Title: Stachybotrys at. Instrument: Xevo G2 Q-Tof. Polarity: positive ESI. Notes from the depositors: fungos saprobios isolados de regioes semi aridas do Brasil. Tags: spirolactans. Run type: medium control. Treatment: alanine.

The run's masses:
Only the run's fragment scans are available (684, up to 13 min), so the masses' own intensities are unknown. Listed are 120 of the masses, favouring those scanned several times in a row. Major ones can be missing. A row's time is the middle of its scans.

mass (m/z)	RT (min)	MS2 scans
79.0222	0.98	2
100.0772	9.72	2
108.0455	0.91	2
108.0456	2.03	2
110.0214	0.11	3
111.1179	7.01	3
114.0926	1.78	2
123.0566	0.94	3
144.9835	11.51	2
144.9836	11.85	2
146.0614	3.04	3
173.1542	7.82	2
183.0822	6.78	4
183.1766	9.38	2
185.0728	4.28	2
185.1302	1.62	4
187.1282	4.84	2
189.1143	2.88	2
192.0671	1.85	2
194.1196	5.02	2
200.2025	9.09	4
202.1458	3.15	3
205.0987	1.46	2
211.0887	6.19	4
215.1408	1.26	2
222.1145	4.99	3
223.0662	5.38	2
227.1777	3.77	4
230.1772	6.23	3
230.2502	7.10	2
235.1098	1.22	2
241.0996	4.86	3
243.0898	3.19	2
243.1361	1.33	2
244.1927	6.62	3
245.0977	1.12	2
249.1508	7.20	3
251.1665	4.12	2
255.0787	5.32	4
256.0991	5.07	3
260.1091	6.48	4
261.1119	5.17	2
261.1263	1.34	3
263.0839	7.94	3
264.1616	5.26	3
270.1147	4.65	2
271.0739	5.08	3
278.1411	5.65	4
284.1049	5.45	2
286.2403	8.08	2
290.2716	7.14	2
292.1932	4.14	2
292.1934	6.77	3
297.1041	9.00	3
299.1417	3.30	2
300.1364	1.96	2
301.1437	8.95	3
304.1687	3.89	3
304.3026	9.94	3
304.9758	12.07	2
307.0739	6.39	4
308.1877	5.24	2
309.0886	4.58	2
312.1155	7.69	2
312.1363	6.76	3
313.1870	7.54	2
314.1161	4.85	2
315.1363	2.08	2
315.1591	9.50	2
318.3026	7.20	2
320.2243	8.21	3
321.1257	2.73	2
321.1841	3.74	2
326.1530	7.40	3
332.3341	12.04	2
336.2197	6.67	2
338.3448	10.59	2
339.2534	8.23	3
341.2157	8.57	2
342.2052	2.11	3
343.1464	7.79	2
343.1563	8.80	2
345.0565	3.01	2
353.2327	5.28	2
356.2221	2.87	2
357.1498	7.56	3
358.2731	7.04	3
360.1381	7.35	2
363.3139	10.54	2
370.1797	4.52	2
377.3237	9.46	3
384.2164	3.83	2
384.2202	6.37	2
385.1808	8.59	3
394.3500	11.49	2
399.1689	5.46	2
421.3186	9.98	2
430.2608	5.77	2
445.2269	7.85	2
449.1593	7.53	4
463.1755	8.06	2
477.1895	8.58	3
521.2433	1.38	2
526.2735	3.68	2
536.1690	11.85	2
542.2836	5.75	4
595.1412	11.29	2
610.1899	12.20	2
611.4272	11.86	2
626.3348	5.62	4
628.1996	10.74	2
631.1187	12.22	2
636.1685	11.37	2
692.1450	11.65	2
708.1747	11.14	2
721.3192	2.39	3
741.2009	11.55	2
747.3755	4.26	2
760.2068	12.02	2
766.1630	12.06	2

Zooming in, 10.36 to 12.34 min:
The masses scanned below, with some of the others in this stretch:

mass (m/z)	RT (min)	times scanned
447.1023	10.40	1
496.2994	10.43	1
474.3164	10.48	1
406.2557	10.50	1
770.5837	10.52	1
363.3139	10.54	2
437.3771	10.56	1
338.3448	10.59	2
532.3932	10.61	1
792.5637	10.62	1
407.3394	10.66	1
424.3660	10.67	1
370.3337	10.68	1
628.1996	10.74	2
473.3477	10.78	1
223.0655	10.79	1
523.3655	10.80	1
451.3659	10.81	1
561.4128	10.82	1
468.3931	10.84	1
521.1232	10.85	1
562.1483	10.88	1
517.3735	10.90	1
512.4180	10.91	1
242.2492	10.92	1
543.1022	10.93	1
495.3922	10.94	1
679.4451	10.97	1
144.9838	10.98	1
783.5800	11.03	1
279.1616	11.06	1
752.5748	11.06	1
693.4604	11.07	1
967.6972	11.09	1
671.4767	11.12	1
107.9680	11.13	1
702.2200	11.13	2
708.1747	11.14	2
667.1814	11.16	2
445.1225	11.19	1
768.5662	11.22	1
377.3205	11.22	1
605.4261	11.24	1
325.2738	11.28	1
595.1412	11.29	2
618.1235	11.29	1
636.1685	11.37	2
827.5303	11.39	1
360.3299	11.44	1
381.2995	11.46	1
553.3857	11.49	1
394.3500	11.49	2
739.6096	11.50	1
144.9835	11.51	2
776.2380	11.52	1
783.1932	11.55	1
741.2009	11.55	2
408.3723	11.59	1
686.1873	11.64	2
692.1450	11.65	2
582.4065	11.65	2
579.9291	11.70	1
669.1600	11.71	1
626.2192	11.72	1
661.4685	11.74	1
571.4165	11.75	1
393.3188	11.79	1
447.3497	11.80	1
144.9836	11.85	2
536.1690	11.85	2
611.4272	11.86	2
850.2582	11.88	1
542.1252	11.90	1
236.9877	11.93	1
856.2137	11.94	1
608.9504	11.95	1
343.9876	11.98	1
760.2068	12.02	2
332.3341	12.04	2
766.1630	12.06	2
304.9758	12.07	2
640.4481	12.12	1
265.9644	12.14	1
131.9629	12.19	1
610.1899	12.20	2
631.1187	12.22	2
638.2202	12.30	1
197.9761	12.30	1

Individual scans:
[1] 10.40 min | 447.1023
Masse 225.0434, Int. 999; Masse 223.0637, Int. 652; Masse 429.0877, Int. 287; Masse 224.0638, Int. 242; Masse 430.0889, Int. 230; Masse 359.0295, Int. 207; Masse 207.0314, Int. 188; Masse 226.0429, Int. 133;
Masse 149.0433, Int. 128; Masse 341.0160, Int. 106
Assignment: Likely siloxane background ion. (p = 0.95)

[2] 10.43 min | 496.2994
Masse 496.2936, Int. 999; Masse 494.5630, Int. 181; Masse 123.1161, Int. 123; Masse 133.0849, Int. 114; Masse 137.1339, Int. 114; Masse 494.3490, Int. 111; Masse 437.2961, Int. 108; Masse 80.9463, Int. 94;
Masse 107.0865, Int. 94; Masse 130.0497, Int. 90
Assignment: Ion formula probably C28H44NNaO3P+. Another ion of the same compound would help confirm this.

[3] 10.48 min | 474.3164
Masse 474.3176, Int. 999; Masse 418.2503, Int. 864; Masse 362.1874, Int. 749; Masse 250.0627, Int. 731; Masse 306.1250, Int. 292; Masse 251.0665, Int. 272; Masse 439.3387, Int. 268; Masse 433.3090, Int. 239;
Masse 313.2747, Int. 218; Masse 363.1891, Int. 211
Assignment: Neutral losses: C4H8 to 418.2503.

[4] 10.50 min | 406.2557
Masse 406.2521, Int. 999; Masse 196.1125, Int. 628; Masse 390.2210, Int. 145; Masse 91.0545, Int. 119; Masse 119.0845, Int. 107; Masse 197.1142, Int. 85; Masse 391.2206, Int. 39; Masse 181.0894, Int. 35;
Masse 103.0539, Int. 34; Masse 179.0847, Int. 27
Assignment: [M+H]+ of C30H31N, probably diAMS, CC(C)(c1ccccc1)c1ccc(Nc2ccc(C(C)(C)c3ccccc3)cc2)cc1. (p = 0.80).
Ranked candidates for C30H31N [M+H]+: diAMS, CC(C)(c1ccccc1)c1ccc(Nc2ccc(C(C)(C)c3ccccc3)cc2)cc1 0.80; other 0.20
Fragment ions: 406.2521 precursor; 390.2210 C29H28N+; 196.1125 C14H14N+; 179.0847 C14H11+; 119.0845 C9H11+ (piece *C(C)(C)c1ccccc1); 103.0539 C8H7+; 91.0545 C7H7+

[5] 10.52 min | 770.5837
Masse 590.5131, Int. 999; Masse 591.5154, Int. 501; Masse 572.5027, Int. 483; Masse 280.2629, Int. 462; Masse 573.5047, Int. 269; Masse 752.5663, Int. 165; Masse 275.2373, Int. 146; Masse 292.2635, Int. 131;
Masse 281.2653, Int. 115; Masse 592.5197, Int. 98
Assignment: Probably HexCer 37:3;O4, C43H79NO10, as [M+H]+. (p = 0.74).
Fragment ions: 752.5663 C43H78NO9+; 590.5131 C37H68NO4+; 572.5027 C37H66NO3+; 292.2635 C19H34NO+; 280.2629 C18H34NO+; 275.2373 C19H31O+

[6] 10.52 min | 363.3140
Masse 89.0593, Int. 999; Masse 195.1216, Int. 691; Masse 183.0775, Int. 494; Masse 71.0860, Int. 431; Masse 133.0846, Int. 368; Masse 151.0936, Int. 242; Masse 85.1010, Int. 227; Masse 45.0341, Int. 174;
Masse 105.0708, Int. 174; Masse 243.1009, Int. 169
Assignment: [M+H]+ of C20H42O5; a weak lead is 3,6,9,12-Tetraoxatetracosan-1-ol, CCCCCCCCCCCCOCCOCCOCCOCCO or something close to it. (p = 0.58). Class: Organooxygen compounds.
Ranked candidates for C20H42O5 [M+H]+: 3,6,9,12-Tetraoxatetracosan-1-ol, CCCCCCCCCCCCOCCOCCOCCOCCO 0.20; 2-[2-[2-[2-(3-ethyldecoxy)ethoxy]ethoxy]ethoxy]ethanol, CCCCCCCC(CC)CCOCCOCCOCCOCCO 0.04; 2-[2-[2-[2-(3-methylundecoxy)ethoxy]ethoxy]ethoxy]ethanol, CCCCCCCCC(C)CCOCCOCCOCCOCCO 0.04; 2-[2-[2-(2-dodecan-2-yloxyethoxy)ethoxy]ethoxy]ethanol, CCCCCCCCCCC(C)OCCOCCOCCOCCO 0.03; 2-[2-[2-[2-(2-methylundecoxy)ethoxy]ethoxy]ethoxy]ethanol, CCCCCCCCCC(C)COCCOCCOCCOCCO 0.03; other 0.66
Fragment ions: 195.1216 C8H19O5+; 85.1010 C6H13+; 71.0860 C5H11+; 45.0341 C2H5O+

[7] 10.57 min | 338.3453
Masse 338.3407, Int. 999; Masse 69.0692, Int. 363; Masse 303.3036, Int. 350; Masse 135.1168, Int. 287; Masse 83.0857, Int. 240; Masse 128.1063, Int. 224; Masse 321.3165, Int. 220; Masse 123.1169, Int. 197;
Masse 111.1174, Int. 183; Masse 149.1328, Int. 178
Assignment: Tentatively the lipid FA 22:1 amide (C22H43NO, [M+H]+). (p = 0.55).
Fragment ions: 338.3407 precursor; 303.3036 C22H39+; 149.1328 C11H17+; 135.1168 C10H15+; 128.1063 C7H14NO+; 123.1169 C9H15+; 111.1174 C8H15+; 83.0857 C6H11+; 69.0692 C5H9+

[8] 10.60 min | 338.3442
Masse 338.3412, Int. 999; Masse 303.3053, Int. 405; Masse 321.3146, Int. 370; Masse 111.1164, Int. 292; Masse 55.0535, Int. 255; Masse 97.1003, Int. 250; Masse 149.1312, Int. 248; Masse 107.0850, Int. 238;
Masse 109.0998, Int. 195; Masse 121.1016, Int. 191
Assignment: Ion C22H44NO+, likely [M+H]+ of C22H43NO; structure open. (p = 0.95). Class: Fatty Acyls.
Fragment ions: 338.3412 precursor; 321.3146 C22H41O+; 303.3053 C22H39+; 149.1312 C11H17+; 121.1016 C9H13+; 111.1164 C8H15+; 109.0998 C8H13+; 107.0850 C8H11+; 97.1003 C7H13+; 55.0535 C4H7+

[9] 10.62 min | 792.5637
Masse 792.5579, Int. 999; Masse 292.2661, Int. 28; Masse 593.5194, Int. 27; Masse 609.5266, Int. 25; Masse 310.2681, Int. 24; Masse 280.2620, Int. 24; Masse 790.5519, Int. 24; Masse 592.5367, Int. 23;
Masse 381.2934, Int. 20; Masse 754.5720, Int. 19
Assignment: Ion formula probably C43H79NNaO10+. Another ion of the same compound would help confirm this.

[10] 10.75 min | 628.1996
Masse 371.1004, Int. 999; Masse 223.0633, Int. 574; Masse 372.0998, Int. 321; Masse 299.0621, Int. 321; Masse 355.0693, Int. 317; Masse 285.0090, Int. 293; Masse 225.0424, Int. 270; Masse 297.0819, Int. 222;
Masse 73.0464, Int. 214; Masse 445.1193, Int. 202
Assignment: Likely siloxane background ion. (p = 0.95)

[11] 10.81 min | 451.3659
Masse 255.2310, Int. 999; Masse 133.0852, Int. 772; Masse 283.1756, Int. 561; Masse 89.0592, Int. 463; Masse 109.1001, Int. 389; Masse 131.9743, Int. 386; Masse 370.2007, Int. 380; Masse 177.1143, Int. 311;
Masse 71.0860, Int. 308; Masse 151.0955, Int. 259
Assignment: Ion C24H51O7+, likely [M+H]+ of C24H50O7; structure open. Much of the strong signal is not assigned to this ion.

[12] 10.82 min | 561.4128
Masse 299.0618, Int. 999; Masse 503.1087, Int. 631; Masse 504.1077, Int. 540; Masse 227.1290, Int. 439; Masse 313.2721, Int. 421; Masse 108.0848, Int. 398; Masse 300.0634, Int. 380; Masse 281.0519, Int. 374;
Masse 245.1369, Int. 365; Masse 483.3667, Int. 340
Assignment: Unknown.

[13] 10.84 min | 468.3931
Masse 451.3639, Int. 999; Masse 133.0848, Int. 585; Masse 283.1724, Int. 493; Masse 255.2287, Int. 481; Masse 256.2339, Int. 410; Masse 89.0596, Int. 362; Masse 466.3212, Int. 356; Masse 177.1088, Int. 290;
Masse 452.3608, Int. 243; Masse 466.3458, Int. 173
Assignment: Appears at about the same time as scan 11, and together they fit one molecule, C24H50O7, as [M+H]+ there and [M+NH4]+ here. So this ion is probably C24H54NO7+.

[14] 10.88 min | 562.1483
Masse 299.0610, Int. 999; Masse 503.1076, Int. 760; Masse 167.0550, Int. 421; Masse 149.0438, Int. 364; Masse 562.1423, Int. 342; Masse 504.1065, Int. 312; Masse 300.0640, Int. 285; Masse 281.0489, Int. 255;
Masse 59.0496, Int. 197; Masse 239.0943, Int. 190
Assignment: Low-mass fragments fit 59.0496 C3H7O+.

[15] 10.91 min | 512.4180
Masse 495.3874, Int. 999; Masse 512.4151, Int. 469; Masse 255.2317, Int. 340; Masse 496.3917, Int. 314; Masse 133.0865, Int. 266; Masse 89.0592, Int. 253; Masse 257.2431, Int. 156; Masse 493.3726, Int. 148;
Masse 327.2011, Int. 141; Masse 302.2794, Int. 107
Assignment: [M+NH4]+ of C26H54O8; a weak lead is Dodecylheptaglycol, CCCCCCCCCCCCOCCOCCOCCOCCOCCOCCOCCO or something close to it. (p = 0.62). Class: Organooxygen compounds. A better scan would help confirm this.
Fragment ions: 512.4151 precursor; 495.3874 C26H55O8+; 327.2011 C14H31O8+; 255.2317 C16H31O2+; 133.0865 C6H13O3+; 89.0592 C4H9O2+

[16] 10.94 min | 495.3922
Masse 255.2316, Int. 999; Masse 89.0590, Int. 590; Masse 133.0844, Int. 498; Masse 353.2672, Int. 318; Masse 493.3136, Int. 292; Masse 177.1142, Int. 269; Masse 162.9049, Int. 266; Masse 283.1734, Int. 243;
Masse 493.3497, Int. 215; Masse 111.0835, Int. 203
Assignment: Elutes with scan 15, and together they fit one molecule, C26H54O8, as [M+NH4]+ there and [M+H]+ here. So this ion is probably C26H55O8+.

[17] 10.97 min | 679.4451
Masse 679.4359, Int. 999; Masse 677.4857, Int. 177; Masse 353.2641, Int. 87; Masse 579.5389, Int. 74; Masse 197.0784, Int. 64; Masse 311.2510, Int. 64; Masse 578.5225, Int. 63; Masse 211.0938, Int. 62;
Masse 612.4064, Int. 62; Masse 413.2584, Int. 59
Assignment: Not annotated.

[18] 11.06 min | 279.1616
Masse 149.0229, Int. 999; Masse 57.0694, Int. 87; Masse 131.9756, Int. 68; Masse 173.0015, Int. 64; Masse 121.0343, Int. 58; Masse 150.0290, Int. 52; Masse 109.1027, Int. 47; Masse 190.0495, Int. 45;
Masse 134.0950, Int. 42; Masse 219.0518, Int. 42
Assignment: Ion C16H23O4+, likely [M+H]+ of C16H22O4; structure open. (p = 0.98). Class: Benzene and substituted derivatives.
Ranked candidates for C16H22O4 [M+H]+: Octyl hydrogen phthalate, CCCCCCCCOC(=O)c1ccccc1C(=O)O 0.17; Diisobutyl phthalate, CC(C)COC(=O)c1ccccc1C(=O)OCC(C)C 0.04; other 0.79
Fragment ions: 149.0229 C8H5O3+; 57.0694 C4H9+

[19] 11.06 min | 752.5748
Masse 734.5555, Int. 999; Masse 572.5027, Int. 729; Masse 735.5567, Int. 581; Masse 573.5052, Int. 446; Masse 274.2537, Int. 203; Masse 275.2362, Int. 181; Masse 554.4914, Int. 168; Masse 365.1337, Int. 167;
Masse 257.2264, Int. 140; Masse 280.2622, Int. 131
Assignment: Probably HexCer 37:4;O3, C43H77NO9, as [M+H]+. (p = 0.82).
Fragment ions: 734.5555 C43H76NO8+; 573.5052 C34H69O6+; 572.5027 C37H66NO3+; 554.4914 C37H64NO2+; 280.2622 C18H34NO+; 275.2362 C19H31O+; 274.2537 C19H32N+; 257.2264 C19H29+

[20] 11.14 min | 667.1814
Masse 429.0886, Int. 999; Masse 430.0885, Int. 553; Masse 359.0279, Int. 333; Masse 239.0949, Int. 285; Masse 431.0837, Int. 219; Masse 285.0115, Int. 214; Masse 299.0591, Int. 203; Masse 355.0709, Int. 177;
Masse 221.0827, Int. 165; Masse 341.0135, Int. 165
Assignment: Likely siloxane background ion. (p = 0.95)

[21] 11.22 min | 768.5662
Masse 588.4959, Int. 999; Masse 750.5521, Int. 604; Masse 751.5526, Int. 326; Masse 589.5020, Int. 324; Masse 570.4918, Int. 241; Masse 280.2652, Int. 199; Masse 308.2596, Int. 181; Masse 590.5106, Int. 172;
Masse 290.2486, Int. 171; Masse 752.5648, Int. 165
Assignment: Tentatively the lipid HexCer 37:4;O4 (C43H77NO10, [M+H]+). (p = 0.54).
Fragment ions: 751.5526 C43H77NO9+•; 750.5521 C43H76NO9+; 590.5106 C37H68NO4+; 588.4959 C37H66NO4+; 290.2486 C19H32NO+

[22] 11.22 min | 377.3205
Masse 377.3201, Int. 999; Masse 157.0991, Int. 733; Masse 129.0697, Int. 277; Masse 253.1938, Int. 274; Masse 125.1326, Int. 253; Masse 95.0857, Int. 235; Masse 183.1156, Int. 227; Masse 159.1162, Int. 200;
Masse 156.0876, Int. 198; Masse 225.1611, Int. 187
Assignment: Low-mass fragments fit 159.1162 C12H15+, 129.0697 C10H9+, 125.1326 C9H17+, 95.0857 C7H11+.

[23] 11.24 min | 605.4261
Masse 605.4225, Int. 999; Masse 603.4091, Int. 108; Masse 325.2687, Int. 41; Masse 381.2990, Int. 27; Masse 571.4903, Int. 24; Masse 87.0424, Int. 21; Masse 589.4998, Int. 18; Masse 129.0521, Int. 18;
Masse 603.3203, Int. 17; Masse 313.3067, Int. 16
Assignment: No confident match or formula.

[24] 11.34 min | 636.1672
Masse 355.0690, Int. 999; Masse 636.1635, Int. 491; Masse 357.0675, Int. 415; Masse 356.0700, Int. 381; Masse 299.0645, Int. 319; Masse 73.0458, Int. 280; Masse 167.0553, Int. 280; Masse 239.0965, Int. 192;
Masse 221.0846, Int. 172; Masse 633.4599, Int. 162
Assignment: Not annotated.

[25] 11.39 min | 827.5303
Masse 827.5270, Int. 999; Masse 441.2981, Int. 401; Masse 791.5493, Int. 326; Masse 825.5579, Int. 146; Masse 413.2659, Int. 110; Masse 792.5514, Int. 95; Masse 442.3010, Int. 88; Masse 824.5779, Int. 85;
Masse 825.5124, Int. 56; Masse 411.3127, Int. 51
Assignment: Not annotated.

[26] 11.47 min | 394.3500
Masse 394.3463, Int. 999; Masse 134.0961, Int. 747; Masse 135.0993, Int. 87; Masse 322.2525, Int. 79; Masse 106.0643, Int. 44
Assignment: [M+H]+ of C28H43N; best candidate, uncertain: DODPA, CC(C)(C)CC(C)(C)c1ccc(Nc2ccc(C(C)(C)CC(C)(C)C)cc2)cc1. (p = 0.70). Class: Benzene and substituted derivatives.
Ranked candidates for C28H43N [M+H]+: DODPA, CC(C)(C)CC(C)(C)c1ccc(Nc2ccc(C(C)(C)CC(C)(C)C)cc2)cc1 0.70; CCCCCC(C)(C)c1ccc(Nc2ccc(C(C)(C)CCCCC)cc2)cc1 0.12; CCC(C)(C)C(C)(C)c1ccc(Nc2ccc(C(C)(C)C(C)(C)CC)cc2)cc1 0.04; other 0.14
Fragment ions: 394.3463 precursor; 322.2525 C23H32N+; 134.0961 C9H12N+; 106.0643 C7H8N+

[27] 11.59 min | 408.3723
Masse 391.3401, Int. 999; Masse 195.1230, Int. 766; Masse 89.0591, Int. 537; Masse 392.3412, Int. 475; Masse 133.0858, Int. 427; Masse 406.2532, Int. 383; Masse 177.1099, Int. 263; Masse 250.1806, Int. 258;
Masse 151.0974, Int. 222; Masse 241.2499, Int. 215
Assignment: Ion C22H50NO5+, likely [M+NH4]+ of C22H46O5; structure open. (p = 0.75).
Ranked candidates for C22H46O5 [M+NH4]+: 2-[2-[2-(2-tetradecoxyethoxy)ethoxy]ethoxy]ethanol, CCCCCCCCCCCCCCOCCOCCOCCOCCO 0.44; other 0.56
Fragment ions: 391.3401 C22H47O5+; 195.1230 C8H19O5+

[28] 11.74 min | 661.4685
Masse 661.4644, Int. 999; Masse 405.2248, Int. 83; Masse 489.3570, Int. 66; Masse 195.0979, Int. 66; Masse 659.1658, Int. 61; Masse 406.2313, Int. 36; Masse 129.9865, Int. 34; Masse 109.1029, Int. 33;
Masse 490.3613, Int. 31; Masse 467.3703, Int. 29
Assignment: Ion C37H66NaO8+, likely [M+Na]+ of C37H66O8; structure open. (p = 0.87). Class: Glycerolipids. A better scan would help confirm this.
Fragment ions: 661.4644 precursor; 489.3570 C30H49O5+; 406.2313 C21H35NaO6+•; 405.2248 C21H34NaO6+; 195.0979 C9H16NaO3+

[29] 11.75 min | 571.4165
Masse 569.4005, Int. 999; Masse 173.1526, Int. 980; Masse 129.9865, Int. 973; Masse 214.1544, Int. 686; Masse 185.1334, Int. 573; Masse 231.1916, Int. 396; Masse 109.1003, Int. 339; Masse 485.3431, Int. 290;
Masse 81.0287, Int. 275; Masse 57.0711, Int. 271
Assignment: Low-mass fragments fit 109.1003 C8H13+.

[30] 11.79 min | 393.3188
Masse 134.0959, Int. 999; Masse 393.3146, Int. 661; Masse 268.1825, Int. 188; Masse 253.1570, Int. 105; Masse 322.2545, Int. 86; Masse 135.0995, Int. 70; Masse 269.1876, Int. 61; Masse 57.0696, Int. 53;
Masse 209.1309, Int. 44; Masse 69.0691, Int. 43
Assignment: The ion is C28H41O+. A better scan would help confirm this. Much of the strong signal is not assigned to this ion.

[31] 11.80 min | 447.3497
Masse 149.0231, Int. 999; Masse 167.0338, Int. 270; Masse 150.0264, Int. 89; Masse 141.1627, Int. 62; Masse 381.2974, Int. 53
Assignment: Ion C28H47O4+, likely [M+H]+ of C28H46O4; structure open. (p = 0.88).
Ranked candidates for C28H46O4 [M+H]+: bis(3-ethyl-2-methylheptan-2-yl) benzene-1,2-dicarboxylate, CCCCC(CC)C(C)(C)OC(=O)c1ccccc1C(=O)OC(C)(C)C(CC)CCCC 0.07; bis(2-propylheptyl) benzene-1,2-dicarboxylate, CCCCCC(CCC)COC(=O)c1ccccc1C(=O)OCC(CCC)CCCCC 0.06; CC(CCC(=O)OC(C)(C)C)C1CCC2C3C(O)CC4CC(=O)CCC4(C)C3CCC12C 0.05; other 0.82
Fragment ions: 381.2974 C23H41O4+; 167.0338 C8H7O4+; 149.0231 C8H5O3+; 141.1627 C10H21+

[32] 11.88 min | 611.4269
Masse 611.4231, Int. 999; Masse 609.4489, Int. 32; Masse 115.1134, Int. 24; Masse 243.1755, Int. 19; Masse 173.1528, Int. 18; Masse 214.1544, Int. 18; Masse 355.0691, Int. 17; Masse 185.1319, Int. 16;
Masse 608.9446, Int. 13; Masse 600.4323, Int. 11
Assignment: Unassigned.

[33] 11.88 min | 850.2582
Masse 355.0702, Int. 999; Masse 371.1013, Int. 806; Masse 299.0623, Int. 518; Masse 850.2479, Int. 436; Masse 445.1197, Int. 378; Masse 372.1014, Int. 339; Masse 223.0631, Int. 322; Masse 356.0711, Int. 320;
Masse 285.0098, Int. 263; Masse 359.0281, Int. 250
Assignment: Likely siloxane background ion. (p = 0.95)

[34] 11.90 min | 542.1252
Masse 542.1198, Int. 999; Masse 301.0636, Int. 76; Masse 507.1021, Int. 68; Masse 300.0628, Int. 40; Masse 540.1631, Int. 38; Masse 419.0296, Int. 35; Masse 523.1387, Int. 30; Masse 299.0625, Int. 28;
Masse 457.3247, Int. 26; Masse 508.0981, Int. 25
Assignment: No annotation.

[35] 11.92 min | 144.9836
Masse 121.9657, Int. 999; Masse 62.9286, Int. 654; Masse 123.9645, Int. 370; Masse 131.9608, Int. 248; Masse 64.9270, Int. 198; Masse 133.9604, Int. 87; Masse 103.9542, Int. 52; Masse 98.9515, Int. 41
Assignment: Likely inorganic or metal-containing ion. (p = 0.80)

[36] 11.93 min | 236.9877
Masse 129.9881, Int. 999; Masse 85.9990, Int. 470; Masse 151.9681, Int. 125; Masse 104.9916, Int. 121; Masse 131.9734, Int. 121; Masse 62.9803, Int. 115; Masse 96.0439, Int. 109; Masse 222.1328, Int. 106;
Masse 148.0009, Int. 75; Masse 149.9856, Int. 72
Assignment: Likely inorganic or metal-containing ion. A better scan would help confirm this. (p = 0.78)

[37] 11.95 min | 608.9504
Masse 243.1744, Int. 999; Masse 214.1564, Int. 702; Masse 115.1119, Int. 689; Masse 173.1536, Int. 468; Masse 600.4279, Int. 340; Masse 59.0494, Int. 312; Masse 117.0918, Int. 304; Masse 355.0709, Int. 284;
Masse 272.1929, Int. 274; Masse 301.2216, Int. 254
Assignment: Low-mass fragments fit 173.1536 C10H21O2+, 115.1119 C7H15O+, 59.0494 C3H7O+.

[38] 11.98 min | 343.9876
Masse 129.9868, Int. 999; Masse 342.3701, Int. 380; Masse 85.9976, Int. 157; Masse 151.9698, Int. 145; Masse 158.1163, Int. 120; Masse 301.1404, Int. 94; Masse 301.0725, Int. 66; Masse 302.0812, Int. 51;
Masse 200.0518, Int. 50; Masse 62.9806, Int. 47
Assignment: Likely inorganic or metal-containing ion. A better scan would help confirm this. (p = 0.69)

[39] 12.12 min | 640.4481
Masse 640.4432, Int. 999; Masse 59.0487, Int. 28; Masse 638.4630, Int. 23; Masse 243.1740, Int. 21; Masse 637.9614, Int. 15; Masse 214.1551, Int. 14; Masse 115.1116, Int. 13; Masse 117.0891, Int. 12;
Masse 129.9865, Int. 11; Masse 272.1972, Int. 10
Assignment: Low-mass fragments fit 59.0487 C3H7O+.

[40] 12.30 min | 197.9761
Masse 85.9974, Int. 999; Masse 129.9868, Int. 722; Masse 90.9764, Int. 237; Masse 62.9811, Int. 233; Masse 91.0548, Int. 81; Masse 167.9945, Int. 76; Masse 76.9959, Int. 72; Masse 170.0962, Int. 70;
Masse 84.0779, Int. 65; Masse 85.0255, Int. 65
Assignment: Unassigned.

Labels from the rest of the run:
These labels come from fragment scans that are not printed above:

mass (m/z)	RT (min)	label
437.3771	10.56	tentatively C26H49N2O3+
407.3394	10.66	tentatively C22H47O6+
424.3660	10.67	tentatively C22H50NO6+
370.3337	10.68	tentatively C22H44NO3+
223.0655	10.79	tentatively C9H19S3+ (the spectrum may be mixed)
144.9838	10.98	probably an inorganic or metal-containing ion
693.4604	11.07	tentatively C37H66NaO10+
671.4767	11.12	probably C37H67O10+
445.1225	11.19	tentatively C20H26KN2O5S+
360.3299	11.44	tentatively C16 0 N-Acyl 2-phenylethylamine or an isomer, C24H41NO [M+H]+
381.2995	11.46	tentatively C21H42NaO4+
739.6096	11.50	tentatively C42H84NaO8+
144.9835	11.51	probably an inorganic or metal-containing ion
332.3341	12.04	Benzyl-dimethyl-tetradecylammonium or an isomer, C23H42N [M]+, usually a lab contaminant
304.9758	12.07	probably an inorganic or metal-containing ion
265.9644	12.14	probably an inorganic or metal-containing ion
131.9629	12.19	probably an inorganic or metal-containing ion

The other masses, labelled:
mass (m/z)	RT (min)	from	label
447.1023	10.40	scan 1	probably a siloxane background ion
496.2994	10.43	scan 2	tentatively C28H44NNaO3P+
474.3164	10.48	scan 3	unknown
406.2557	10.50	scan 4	likely diAMS, C30H31N [M+H]+, usually a lab contaminant
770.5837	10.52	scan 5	likely HexCer 37:3;O4, C43H79NO10 [M+H]+
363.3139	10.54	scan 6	tentatively 3,6,9,12-Tetraoxatetracosan-1-ol or an isomer, C20H42O5 [M+H]+, usually a lab contaminant
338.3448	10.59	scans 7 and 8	tentatively FA 22:1 amide, C22H43NO [M+H]+, usually a lab contaminant
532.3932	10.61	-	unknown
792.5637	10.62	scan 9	tentatively C43H79NNaO10+
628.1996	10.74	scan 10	probably a siloxane background ion
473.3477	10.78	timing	probably [M+Na]+ of the molecule that gives 451.3659 (C24H50O7)
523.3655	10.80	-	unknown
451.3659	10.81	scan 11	probably C24H50O7 [M+H]+ (the spectrum may be mixed)
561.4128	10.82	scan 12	unknown
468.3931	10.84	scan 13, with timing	probably [M+NH4]+ of the molecule that gives 451.3659 (C24H50O7)
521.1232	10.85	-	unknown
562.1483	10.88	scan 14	unknown
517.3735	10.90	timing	probably [M+Na]+ of the molecule that gives 512.4180 (tentatively Dodecylheptaglycol or an isomer), usually a lab contaminant
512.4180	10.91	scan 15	tentatively Dodecylheptaglycol or an isomer, C26H54O8 [M+NH4]+, usually a lab contaminant
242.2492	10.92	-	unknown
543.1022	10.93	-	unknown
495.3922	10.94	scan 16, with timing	probably [M+H]+ of the molecule that gives 512.4180 (tentatively Dodecylheptaglycol or an isomer), usually a lab contaminant
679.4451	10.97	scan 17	unknown
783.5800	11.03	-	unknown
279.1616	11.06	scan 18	probably C16H22O4 [M+H]+
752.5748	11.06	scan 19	likely HexCer 37:4;O3, C43H77NO9 [M+H]+
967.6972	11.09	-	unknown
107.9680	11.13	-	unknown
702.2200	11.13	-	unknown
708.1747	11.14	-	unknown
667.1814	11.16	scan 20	probably a siloxane background ion
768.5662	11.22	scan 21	tentatively HexCer 37:4;O4, C43H77NO10 [M+H]+
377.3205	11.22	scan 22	unknown
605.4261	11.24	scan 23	unknown
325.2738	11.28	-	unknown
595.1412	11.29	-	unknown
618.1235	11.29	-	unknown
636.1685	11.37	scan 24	unknown
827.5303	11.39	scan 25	unknown
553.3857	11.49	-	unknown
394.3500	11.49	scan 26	tentatively DODPA, C28H43N [M+H]+, usually a lab contaminant
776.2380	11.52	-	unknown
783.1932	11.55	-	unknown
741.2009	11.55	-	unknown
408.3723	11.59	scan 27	probably C22H46O5 [M+NH4]+
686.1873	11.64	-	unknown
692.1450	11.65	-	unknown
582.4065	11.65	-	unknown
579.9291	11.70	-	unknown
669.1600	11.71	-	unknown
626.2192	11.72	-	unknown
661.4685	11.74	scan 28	probably C37H66O8 [M+Na]+
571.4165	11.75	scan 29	unknown
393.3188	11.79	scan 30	probably C28H41O+ (the spectrum may be mixed)
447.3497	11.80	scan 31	probably C28H46O4 [M+H]+
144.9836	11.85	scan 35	probably an inorganic or metal-containing ion
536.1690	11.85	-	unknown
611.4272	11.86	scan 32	unknown
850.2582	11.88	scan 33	probably a siloxane background ion
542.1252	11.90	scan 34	unknown
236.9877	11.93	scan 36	probably an inorganic or metal-containing ion
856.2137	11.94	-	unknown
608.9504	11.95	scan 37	unknown
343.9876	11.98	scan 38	probably an inorganic or metal-containing ion
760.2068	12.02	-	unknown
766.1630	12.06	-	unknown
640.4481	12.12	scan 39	unknown
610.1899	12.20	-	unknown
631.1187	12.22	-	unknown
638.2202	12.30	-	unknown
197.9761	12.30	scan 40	unknown

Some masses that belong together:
- At 10.81 min, 3 masses probably come from one molecule, C24H50O7: 451.3659 [M+H]+, 473.3477 [M+Na]+ and 468.3931 [M+NH4]+.
- At 10.91 min, 3 masses probably come from one molecule, tentatively Dodecylheptaglycol or an isomer (C26H54O8), usually a lab contaminant: 512.4180 [M+NH4]+, 495.3922 [M+H]+ and 517.3735 [M+Na]+.